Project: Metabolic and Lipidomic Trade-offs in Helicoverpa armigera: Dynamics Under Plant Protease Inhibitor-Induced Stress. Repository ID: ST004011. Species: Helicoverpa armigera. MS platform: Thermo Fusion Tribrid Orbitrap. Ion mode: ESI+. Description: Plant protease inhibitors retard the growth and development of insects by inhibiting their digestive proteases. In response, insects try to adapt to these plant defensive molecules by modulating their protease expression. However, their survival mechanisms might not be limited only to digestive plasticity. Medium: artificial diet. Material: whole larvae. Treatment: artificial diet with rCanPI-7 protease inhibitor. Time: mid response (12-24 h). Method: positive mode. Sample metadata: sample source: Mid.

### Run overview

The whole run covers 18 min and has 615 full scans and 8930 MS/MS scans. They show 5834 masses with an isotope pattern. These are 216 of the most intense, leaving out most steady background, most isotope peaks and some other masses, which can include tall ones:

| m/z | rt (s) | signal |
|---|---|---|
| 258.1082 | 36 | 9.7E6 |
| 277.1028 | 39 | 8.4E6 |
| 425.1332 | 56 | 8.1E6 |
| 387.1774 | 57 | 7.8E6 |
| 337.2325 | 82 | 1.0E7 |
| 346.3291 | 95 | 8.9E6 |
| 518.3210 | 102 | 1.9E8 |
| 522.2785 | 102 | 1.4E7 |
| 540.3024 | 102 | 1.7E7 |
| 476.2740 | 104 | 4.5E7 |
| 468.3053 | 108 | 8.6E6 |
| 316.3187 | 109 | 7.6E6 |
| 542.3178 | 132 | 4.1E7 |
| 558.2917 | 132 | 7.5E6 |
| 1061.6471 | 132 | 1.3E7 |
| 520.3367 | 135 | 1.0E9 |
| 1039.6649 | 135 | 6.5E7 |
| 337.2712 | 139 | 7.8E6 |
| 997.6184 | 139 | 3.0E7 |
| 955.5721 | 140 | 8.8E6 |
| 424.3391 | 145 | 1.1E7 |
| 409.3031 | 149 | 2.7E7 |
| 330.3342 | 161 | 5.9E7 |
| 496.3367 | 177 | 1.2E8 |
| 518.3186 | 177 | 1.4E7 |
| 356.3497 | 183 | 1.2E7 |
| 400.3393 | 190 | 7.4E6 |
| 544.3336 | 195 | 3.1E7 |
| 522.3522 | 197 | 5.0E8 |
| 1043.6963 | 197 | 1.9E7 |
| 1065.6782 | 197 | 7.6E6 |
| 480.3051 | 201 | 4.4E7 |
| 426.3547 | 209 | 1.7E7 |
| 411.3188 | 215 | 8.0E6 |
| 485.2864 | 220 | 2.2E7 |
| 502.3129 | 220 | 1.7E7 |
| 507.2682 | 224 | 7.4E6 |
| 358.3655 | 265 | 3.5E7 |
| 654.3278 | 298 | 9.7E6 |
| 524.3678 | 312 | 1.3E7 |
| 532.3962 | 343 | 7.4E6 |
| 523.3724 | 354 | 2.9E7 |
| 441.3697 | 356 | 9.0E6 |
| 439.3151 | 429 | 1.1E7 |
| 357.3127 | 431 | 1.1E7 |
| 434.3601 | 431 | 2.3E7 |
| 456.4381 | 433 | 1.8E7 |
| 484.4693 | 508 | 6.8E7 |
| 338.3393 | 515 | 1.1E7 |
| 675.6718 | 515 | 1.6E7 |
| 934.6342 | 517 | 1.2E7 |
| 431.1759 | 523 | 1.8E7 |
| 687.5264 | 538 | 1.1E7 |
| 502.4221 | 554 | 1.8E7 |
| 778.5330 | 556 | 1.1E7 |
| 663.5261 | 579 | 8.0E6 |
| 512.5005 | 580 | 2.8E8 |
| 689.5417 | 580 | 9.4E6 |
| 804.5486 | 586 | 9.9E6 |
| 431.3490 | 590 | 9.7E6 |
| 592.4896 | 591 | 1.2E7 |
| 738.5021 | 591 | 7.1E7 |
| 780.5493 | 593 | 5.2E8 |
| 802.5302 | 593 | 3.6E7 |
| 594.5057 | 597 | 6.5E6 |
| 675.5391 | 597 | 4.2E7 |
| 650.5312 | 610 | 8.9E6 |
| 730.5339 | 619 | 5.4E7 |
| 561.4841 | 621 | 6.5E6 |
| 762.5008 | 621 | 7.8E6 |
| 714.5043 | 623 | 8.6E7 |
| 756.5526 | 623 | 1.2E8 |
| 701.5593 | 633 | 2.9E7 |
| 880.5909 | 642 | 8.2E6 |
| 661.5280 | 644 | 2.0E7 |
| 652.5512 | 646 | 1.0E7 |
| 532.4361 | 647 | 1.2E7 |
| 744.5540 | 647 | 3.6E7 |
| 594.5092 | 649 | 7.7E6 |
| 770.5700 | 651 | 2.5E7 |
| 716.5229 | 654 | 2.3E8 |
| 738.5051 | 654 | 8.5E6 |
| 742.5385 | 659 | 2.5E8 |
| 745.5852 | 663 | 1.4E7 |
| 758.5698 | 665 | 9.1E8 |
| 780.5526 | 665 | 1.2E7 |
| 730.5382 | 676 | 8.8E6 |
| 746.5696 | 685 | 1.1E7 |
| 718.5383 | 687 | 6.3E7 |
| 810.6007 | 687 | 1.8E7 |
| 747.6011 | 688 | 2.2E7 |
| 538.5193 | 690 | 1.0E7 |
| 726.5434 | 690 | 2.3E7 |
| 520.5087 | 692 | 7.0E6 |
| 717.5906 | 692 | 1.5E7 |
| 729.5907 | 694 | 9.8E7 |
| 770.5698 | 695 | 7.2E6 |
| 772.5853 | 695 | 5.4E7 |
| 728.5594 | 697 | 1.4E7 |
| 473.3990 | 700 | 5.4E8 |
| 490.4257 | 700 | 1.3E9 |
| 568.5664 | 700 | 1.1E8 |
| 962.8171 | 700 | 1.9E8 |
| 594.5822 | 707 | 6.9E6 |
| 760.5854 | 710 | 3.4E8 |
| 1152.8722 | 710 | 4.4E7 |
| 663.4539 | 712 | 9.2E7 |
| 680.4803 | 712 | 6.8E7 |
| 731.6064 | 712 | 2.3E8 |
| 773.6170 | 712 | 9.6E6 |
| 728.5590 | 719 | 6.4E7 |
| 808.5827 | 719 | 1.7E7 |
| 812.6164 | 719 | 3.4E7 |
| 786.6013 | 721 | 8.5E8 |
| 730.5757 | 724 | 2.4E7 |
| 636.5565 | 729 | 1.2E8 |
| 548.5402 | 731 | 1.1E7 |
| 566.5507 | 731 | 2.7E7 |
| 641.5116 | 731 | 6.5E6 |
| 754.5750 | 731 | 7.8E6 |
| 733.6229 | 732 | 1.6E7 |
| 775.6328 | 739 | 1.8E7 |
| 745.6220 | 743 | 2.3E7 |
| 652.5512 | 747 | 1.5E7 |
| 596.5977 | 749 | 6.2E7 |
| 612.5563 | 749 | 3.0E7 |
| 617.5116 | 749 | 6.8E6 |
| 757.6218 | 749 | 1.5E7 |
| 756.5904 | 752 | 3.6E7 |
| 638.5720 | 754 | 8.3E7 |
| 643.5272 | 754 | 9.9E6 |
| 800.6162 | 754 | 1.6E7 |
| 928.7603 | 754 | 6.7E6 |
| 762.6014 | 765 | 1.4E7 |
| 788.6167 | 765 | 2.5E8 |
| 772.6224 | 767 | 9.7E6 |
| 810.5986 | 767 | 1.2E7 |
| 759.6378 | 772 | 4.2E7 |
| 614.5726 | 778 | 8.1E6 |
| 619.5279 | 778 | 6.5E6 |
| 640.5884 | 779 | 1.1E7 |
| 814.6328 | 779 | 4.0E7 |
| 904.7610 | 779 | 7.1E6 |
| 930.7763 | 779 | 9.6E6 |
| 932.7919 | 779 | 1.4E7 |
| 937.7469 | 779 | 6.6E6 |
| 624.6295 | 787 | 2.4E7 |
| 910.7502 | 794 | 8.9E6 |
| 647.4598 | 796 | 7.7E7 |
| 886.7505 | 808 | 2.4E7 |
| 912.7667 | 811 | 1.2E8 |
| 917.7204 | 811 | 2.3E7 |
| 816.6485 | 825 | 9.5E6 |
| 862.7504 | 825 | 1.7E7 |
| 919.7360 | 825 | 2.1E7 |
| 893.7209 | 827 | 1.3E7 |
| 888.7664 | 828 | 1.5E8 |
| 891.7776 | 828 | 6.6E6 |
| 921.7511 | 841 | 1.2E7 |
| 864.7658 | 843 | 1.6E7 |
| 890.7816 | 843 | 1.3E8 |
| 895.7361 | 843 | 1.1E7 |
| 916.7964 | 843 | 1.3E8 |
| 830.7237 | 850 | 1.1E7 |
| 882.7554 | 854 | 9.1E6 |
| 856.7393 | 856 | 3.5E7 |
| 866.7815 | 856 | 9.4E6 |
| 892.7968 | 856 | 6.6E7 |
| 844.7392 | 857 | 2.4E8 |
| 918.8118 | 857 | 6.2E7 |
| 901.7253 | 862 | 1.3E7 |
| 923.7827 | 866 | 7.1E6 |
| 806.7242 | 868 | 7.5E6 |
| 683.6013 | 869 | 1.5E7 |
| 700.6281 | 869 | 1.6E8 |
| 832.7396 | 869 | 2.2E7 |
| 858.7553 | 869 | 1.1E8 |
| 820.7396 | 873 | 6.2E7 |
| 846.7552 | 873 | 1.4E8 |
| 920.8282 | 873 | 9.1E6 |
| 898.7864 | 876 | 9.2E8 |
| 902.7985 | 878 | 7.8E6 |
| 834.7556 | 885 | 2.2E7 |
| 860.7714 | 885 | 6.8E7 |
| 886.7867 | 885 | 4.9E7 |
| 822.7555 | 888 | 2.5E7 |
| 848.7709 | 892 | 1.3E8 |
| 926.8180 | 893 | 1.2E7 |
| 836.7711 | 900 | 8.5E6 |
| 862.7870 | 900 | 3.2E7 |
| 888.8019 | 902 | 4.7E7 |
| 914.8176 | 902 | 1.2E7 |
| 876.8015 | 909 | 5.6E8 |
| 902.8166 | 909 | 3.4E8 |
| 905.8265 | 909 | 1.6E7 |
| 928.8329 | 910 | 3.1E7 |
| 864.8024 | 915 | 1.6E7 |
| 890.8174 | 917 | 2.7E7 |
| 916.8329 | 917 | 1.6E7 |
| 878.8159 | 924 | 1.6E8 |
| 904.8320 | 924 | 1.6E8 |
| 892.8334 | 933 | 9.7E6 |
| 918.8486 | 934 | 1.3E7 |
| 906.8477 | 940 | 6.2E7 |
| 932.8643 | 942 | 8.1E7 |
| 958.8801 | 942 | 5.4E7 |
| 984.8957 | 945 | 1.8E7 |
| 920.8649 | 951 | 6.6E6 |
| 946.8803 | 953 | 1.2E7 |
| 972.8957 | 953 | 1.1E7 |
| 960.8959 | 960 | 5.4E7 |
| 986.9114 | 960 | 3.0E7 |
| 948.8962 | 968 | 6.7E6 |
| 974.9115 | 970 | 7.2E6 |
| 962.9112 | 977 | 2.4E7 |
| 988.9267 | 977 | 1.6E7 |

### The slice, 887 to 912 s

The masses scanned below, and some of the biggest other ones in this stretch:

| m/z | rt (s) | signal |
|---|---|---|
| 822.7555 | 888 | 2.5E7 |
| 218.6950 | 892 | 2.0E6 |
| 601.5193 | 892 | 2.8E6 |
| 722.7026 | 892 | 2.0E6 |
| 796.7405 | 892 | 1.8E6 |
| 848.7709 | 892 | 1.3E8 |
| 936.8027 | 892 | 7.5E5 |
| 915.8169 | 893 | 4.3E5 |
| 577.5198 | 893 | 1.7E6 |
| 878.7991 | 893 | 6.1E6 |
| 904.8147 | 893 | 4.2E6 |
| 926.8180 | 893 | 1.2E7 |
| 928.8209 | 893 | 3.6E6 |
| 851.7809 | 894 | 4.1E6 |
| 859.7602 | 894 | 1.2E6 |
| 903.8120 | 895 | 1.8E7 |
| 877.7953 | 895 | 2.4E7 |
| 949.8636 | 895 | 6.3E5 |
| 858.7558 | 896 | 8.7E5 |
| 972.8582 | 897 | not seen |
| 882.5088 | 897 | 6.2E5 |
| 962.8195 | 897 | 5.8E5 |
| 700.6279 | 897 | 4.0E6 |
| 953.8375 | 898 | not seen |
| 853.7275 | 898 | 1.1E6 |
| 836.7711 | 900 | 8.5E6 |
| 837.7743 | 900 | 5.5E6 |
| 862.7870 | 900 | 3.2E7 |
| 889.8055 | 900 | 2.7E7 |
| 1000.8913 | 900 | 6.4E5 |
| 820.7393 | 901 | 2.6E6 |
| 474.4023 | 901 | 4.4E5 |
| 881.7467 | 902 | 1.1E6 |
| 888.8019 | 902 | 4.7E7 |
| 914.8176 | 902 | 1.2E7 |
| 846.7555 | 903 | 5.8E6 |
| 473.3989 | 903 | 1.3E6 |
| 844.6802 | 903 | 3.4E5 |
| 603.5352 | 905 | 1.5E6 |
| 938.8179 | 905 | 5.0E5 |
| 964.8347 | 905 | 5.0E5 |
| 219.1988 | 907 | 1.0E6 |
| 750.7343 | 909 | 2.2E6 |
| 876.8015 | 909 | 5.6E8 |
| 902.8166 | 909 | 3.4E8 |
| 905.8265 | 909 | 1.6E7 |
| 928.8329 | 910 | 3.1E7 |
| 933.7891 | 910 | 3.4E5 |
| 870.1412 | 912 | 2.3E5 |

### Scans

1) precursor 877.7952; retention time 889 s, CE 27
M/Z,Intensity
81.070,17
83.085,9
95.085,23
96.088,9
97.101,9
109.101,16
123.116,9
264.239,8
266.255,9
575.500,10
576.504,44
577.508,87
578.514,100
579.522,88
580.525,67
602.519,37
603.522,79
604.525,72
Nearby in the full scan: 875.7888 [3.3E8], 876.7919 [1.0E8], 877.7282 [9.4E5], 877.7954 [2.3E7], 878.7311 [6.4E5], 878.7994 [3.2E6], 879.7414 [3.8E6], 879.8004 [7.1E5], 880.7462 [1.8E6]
The ion is C54H105N2O6+. This ion alone may not settle the call.

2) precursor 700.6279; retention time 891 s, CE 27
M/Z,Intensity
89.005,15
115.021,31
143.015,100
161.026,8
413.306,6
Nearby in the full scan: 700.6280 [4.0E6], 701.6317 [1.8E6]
Best ion formula, uncertain: C42H86NO4S+. This ion alone may not settle the call.

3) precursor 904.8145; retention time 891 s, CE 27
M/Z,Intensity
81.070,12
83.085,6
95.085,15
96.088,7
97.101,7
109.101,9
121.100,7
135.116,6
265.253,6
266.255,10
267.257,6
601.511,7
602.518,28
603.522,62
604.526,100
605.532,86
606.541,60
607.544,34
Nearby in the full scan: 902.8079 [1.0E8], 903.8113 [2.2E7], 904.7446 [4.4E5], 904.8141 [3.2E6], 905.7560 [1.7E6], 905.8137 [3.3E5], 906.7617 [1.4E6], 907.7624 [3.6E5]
Best ion formula, uncertain: C57H108NO6+. What was isolated is the M+2 isotope of that ion.

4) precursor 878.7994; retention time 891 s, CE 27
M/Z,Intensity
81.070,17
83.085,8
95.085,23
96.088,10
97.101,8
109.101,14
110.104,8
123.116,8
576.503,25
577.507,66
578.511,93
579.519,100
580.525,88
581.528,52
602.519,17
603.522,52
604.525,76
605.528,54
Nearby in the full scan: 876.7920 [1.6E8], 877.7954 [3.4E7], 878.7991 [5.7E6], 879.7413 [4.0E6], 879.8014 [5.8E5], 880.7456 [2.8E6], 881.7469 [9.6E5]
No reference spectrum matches. No confident formula. Fragments with one fitting formula: 123.116 C9H15+, 109.101 C8H13+, 95.085 C7H11+, 83.085 C6H11+, 81.070 C6H9+.

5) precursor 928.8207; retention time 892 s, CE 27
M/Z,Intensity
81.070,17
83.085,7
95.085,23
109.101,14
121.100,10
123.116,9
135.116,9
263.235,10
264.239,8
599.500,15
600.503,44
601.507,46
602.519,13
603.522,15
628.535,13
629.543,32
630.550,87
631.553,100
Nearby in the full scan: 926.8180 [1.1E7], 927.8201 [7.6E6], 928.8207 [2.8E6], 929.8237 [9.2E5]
Best ion formula, uncertain: C59H108NO6+. What was isolated is the M+2 isotope of that ion.

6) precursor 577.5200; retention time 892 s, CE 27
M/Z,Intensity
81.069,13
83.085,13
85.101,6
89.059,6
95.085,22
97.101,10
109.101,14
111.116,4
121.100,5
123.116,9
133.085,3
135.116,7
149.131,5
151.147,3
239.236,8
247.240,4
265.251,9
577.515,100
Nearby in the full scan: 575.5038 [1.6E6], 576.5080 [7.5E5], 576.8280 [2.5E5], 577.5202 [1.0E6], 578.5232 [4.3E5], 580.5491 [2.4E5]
The ion is C37H69O4+.

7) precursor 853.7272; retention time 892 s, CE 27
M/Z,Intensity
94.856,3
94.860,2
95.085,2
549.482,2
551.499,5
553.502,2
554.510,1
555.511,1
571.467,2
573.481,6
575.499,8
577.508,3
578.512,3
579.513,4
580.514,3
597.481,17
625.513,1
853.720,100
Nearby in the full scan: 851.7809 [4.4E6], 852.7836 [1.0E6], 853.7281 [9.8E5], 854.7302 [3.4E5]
C53H98NaO6+; most likely C53H98O6 as [M+Na]+. No structure assigned.

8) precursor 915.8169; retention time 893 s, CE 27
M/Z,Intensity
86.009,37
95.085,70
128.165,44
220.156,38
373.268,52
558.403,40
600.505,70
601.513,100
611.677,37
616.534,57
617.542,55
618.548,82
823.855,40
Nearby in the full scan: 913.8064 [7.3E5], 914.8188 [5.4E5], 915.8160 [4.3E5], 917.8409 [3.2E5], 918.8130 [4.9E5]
Best ion formula, uncertain: C57H107N2O6+. This ion alone may not settle the call.

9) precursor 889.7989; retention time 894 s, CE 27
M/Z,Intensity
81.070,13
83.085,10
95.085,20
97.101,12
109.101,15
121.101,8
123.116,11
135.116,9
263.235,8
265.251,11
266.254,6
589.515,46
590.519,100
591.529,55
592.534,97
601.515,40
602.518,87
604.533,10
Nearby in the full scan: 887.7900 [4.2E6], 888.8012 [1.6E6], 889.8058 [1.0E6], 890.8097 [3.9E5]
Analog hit: TG 51:3 | [M+NH4]+ | delta +29.0265 | +CH3N. That gives C55H101NO6 ([M+NH4]+). The formula is firmer than the structure.

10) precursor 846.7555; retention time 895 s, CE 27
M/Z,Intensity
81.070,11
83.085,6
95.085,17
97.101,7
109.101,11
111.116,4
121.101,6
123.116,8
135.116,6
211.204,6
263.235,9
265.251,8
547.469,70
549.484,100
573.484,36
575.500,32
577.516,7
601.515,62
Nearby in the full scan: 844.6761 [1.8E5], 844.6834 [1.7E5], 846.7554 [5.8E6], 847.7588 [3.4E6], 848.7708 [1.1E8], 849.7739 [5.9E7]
Lipid: TG 50:3 (C53H96O6, [M+NH4]+).

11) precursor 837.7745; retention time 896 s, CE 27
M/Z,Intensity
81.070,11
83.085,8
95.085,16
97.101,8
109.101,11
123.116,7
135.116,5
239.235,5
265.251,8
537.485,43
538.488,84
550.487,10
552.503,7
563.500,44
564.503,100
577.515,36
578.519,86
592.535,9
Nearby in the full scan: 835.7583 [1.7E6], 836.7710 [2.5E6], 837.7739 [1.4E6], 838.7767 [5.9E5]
Best ion formula, uncertain: C52H102NO6+.

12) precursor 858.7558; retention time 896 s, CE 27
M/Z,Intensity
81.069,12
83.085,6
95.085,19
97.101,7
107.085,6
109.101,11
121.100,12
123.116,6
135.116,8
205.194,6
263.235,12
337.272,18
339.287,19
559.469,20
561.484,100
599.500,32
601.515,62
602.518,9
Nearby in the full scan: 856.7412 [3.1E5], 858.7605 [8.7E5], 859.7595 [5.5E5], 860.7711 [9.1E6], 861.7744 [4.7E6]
Level 3: TG 51:4 | C54H96O6 | [M+NH4]+.

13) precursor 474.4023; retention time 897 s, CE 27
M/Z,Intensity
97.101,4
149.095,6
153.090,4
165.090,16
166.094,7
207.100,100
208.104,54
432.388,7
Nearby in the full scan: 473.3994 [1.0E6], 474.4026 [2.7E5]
Tentatively alpha-TOCHOPHERYL ACETATE, CC(=O)Oc1c(C)c(C)c2c(c1C)CCC(C)(CCCC(C)CCCC(C)CCCC(C)C)O2 or a related isomer (C31H52O3, [M+H]+). What was isolated is the M+1 isotope of that ion.

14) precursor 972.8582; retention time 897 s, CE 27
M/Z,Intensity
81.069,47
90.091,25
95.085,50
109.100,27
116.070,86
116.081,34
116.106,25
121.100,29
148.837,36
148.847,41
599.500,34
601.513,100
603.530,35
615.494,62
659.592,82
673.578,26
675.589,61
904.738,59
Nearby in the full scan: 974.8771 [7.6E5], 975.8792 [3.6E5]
The ion is C61H114NO7+. Likely class: Glycerolipids. This scan alone may not settle the call.

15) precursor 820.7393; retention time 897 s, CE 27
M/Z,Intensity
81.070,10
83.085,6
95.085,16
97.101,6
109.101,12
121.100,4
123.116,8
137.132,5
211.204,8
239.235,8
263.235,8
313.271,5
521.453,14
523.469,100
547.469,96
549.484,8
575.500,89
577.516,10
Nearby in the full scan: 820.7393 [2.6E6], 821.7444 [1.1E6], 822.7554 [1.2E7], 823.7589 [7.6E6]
Assigned product ions: 575.500 C37H67O4+, 547.469 C35H63O4+, 523.469 C33H63O4+, 521.453 C33H61O4+, 109.101 C8H13+, 95.085 C7H11+. triacylglycerol; TG 48:2; C51H94O6; [M+NH4]+.

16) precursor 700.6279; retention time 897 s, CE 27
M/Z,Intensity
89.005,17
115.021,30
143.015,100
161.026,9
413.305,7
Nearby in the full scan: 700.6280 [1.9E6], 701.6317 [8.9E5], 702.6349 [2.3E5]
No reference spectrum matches. Formula candidates: C42H86NO4S+ 0.17.

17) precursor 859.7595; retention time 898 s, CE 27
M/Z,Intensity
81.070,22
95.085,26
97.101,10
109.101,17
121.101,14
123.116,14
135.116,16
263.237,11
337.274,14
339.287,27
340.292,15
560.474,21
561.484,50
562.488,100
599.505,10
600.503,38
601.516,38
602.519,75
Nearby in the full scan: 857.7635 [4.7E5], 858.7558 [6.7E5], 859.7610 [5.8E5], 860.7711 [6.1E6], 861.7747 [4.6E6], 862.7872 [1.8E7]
Best ion formula, uncertain: C54H100NO6+.

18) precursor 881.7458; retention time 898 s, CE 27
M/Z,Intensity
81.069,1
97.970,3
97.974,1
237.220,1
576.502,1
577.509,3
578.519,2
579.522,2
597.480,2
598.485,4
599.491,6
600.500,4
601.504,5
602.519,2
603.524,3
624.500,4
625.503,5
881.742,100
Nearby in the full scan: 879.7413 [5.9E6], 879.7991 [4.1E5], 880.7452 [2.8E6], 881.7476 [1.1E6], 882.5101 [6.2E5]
Best ion formula, uncertain: C55H100NaO6+. What was isolated is the M+2 isotope of that ion.

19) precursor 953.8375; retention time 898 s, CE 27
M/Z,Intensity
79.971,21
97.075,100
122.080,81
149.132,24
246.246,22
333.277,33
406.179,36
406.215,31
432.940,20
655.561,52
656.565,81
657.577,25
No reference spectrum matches. No confident formula. Fragments with one fitting formula: 149.132 C11H17+, 122.080 C4H12NO3+, 97.075 C5H9N2+.

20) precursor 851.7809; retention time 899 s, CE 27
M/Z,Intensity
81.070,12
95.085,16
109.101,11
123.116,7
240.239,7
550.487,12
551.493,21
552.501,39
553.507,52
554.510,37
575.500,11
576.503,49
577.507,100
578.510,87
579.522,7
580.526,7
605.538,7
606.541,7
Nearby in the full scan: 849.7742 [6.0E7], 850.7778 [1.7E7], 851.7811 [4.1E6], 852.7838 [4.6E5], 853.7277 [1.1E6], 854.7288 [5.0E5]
Best ion formula, uncertain: C52H103N2O6+. This ion alone may not settle the call.

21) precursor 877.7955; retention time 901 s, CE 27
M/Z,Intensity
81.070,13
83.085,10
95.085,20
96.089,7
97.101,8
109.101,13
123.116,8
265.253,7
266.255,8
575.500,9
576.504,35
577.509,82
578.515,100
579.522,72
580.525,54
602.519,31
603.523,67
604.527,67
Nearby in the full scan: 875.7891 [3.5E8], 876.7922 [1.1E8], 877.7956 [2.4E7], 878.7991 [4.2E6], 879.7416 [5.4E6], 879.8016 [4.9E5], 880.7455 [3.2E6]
The ion is C54H105N2O6+. This ion alone may not settle the call.

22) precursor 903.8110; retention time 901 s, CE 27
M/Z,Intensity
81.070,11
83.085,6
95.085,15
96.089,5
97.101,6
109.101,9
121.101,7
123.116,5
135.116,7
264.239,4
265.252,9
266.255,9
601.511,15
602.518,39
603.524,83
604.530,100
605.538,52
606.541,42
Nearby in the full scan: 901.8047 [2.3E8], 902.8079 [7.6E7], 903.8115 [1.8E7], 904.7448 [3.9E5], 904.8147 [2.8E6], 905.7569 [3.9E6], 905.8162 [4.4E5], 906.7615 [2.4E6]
Peaks explained: 604.530 C38H70NO4+, 265.252 C18H33O+, 121.101 C9H13+, 109.101 C8H13+, 95.085 C7H11+, 81.070 C6H9+. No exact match. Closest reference: TG 52:3 ([M+NH4]+ 874.7858), shifted by +29.0265 (+CH3N). So [M+NH4]+ of C56H103NO6. The formula is firmer than the structure.

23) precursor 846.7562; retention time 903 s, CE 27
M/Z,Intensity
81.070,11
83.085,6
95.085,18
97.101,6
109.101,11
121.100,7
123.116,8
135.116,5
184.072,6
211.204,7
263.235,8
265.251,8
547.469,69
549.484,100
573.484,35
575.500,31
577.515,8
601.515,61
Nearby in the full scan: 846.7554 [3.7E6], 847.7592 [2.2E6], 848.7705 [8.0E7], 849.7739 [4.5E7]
triacylglycerol; TG 50:3; C53H96O6; [M+NH4]+.

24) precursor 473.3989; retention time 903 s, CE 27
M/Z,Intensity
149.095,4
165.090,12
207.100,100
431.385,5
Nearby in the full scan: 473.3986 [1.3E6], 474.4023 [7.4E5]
C31H52O3, seen as [M+H]+. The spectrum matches alpha-TOCHOPHERYL ACETATE, C(CCC(C)CCCC(C)CCCC(C)C)C1(C)CCc2c(C)c(OC(C)=O)c(C)c(C)c2O1 (MSI level 2). Branching and double-bond position are not determined by this spectrum.

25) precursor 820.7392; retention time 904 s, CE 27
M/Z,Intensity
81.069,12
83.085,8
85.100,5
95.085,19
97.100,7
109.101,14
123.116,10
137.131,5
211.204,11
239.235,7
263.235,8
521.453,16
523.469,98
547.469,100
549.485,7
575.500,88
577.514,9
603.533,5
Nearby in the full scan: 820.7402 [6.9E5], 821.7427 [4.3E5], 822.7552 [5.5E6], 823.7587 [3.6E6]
Level 3: TG 48:2 | C51H94O6 | [M+NH4]+. Only the total of carbons and double bonds is known.

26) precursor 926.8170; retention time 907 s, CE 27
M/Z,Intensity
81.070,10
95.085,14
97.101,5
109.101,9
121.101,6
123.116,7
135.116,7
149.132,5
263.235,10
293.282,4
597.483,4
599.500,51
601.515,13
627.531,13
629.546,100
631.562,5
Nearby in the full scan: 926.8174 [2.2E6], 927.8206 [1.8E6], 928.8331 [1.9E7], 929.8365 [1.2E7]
Peaks explained: 629.546 C41H73O4+, 627.531 C41H71O4+, 599.500 C39H67O4+, 95.085 C7H11+. triacylglycerol; TG 56:5; C59H104O6; [M+NH4]+. Sum composition; the individual chains are not resolved.

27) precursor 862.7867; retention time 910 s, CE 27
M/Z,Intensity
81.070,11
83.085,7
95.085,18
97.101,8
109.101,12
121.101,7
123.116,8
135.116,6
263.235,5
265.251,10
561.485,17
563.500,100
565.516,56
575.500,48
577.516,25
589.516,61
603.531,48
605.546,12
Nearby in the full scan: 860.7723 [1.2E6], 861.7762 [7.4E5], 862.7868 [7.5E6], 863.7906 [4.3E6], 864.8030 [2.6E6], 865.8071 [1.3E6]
Lipid: TG 51:2 (C54H100O6, [M+NH4]+).

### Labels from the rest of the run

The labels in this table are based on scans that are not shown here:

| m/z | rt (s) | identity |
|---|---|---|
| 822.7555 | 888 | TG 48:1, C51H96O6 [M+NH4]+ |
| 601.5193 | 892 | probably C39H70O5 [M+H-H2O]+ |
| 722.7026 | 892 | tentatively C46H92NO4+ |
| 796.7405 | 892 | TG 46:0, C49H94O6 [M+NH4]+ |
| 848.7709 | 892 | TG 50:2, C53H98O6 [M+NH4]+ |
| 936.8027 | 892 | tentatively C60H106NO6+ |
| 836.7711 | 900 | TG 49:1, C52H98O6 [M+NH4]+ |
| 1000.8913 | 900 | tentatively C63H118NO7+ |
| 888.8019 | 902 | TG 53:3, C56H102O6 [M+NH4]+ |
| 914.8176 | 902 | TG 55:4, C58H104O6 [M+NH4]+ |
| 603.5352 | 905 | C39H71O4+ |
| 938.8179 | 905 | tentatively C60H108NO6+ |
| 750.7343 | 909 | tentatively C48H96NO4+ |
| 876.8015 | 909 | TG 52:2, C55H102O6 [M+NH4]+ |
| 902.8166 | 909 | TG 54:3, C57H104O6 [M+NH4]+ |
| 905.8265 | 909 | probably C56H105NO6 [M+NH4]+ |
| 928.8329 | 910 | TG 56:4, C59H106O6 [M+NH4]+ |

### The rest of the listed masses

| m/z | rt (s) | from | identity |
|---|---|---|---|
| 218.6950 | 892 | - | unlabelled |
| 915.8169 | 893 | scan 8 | tentatively C57H107N2O6+ |
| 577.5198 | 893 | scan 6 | C37H69O4+ |
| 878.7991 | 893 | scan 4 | unlabelled |
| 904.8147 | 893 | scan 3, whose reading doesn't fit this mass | unlabelled |
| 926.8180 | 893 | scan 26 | TG 56:5, C59H104O6 [M+NH4]+ |
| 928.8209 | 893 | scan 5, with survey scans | probably an isotope peak of 926.8180 |
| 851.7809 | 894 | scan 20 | tentatively C52H103N2O6+ |
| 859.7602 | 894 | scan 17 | perhaps an isotope peak of C54H100NO6+ |
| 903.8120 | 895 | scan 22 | probably C56H103NO6 [M+NH4]+ |
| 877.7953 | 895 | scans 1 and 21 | probably C54H105N2O6+ |
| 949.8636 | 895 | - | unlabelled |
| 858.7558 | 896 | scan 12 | TG 51:4, C54H96O6 [M+NH4]+ |
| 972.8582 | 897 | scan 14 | probably C61H114NO7+ (not in the survey scan, so doubtful) |
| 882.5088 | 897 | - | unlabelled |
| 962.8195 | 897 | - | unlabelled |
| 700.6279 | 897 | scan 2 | tentatively C42H86NO4S+ |
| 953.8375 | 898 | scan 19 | unlabelled |
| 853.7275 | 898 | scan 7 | probably C53H98O6 [M+Na]+ |
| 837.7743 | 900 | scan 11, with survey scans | probably an isotope peak of 836.7711 |
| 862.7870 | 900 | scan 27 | TG 51:2, C54H100O6 [M+NH4]+ |
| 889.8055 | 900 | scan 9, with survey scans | probably an isotope peak of 888.8019, and not the ion that its scan alone suggests |
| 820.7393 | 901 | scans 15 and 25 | TG 48:2, C51H94O6 [M+NH4]+ |
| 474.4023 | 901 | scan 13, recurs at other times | perhaps an isotope peak of C31H53O3+ (perhaps background, or a peak's tail) |
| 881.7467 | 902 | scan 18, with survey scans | probably an isotope peak of 879.7413 |
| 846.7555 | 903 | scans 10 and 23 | TG 50:3, C53H96O6 [M+NH4]+ |
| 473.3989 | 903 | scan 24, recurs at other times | putatively alpha-TOCHOPHERYL ACETATE or an isomer, C31H52O3 [M+H]+ (perhaps background, or a peak's tail) |
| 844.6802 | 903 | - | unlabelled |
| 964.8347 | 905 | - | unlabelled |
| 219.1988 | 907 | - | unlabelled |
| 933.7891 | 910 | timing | probably [M+Na]+ of the molecule that gives 928.8329 (TG 56:4) |
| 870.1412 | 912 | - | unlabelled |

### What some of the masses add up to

- At 910 s, 2 masses probably come from one molecule, TG 56:4 (C59H106O6): 928.8329 [M+NH4]+ and 933.7891 [M+Na]+.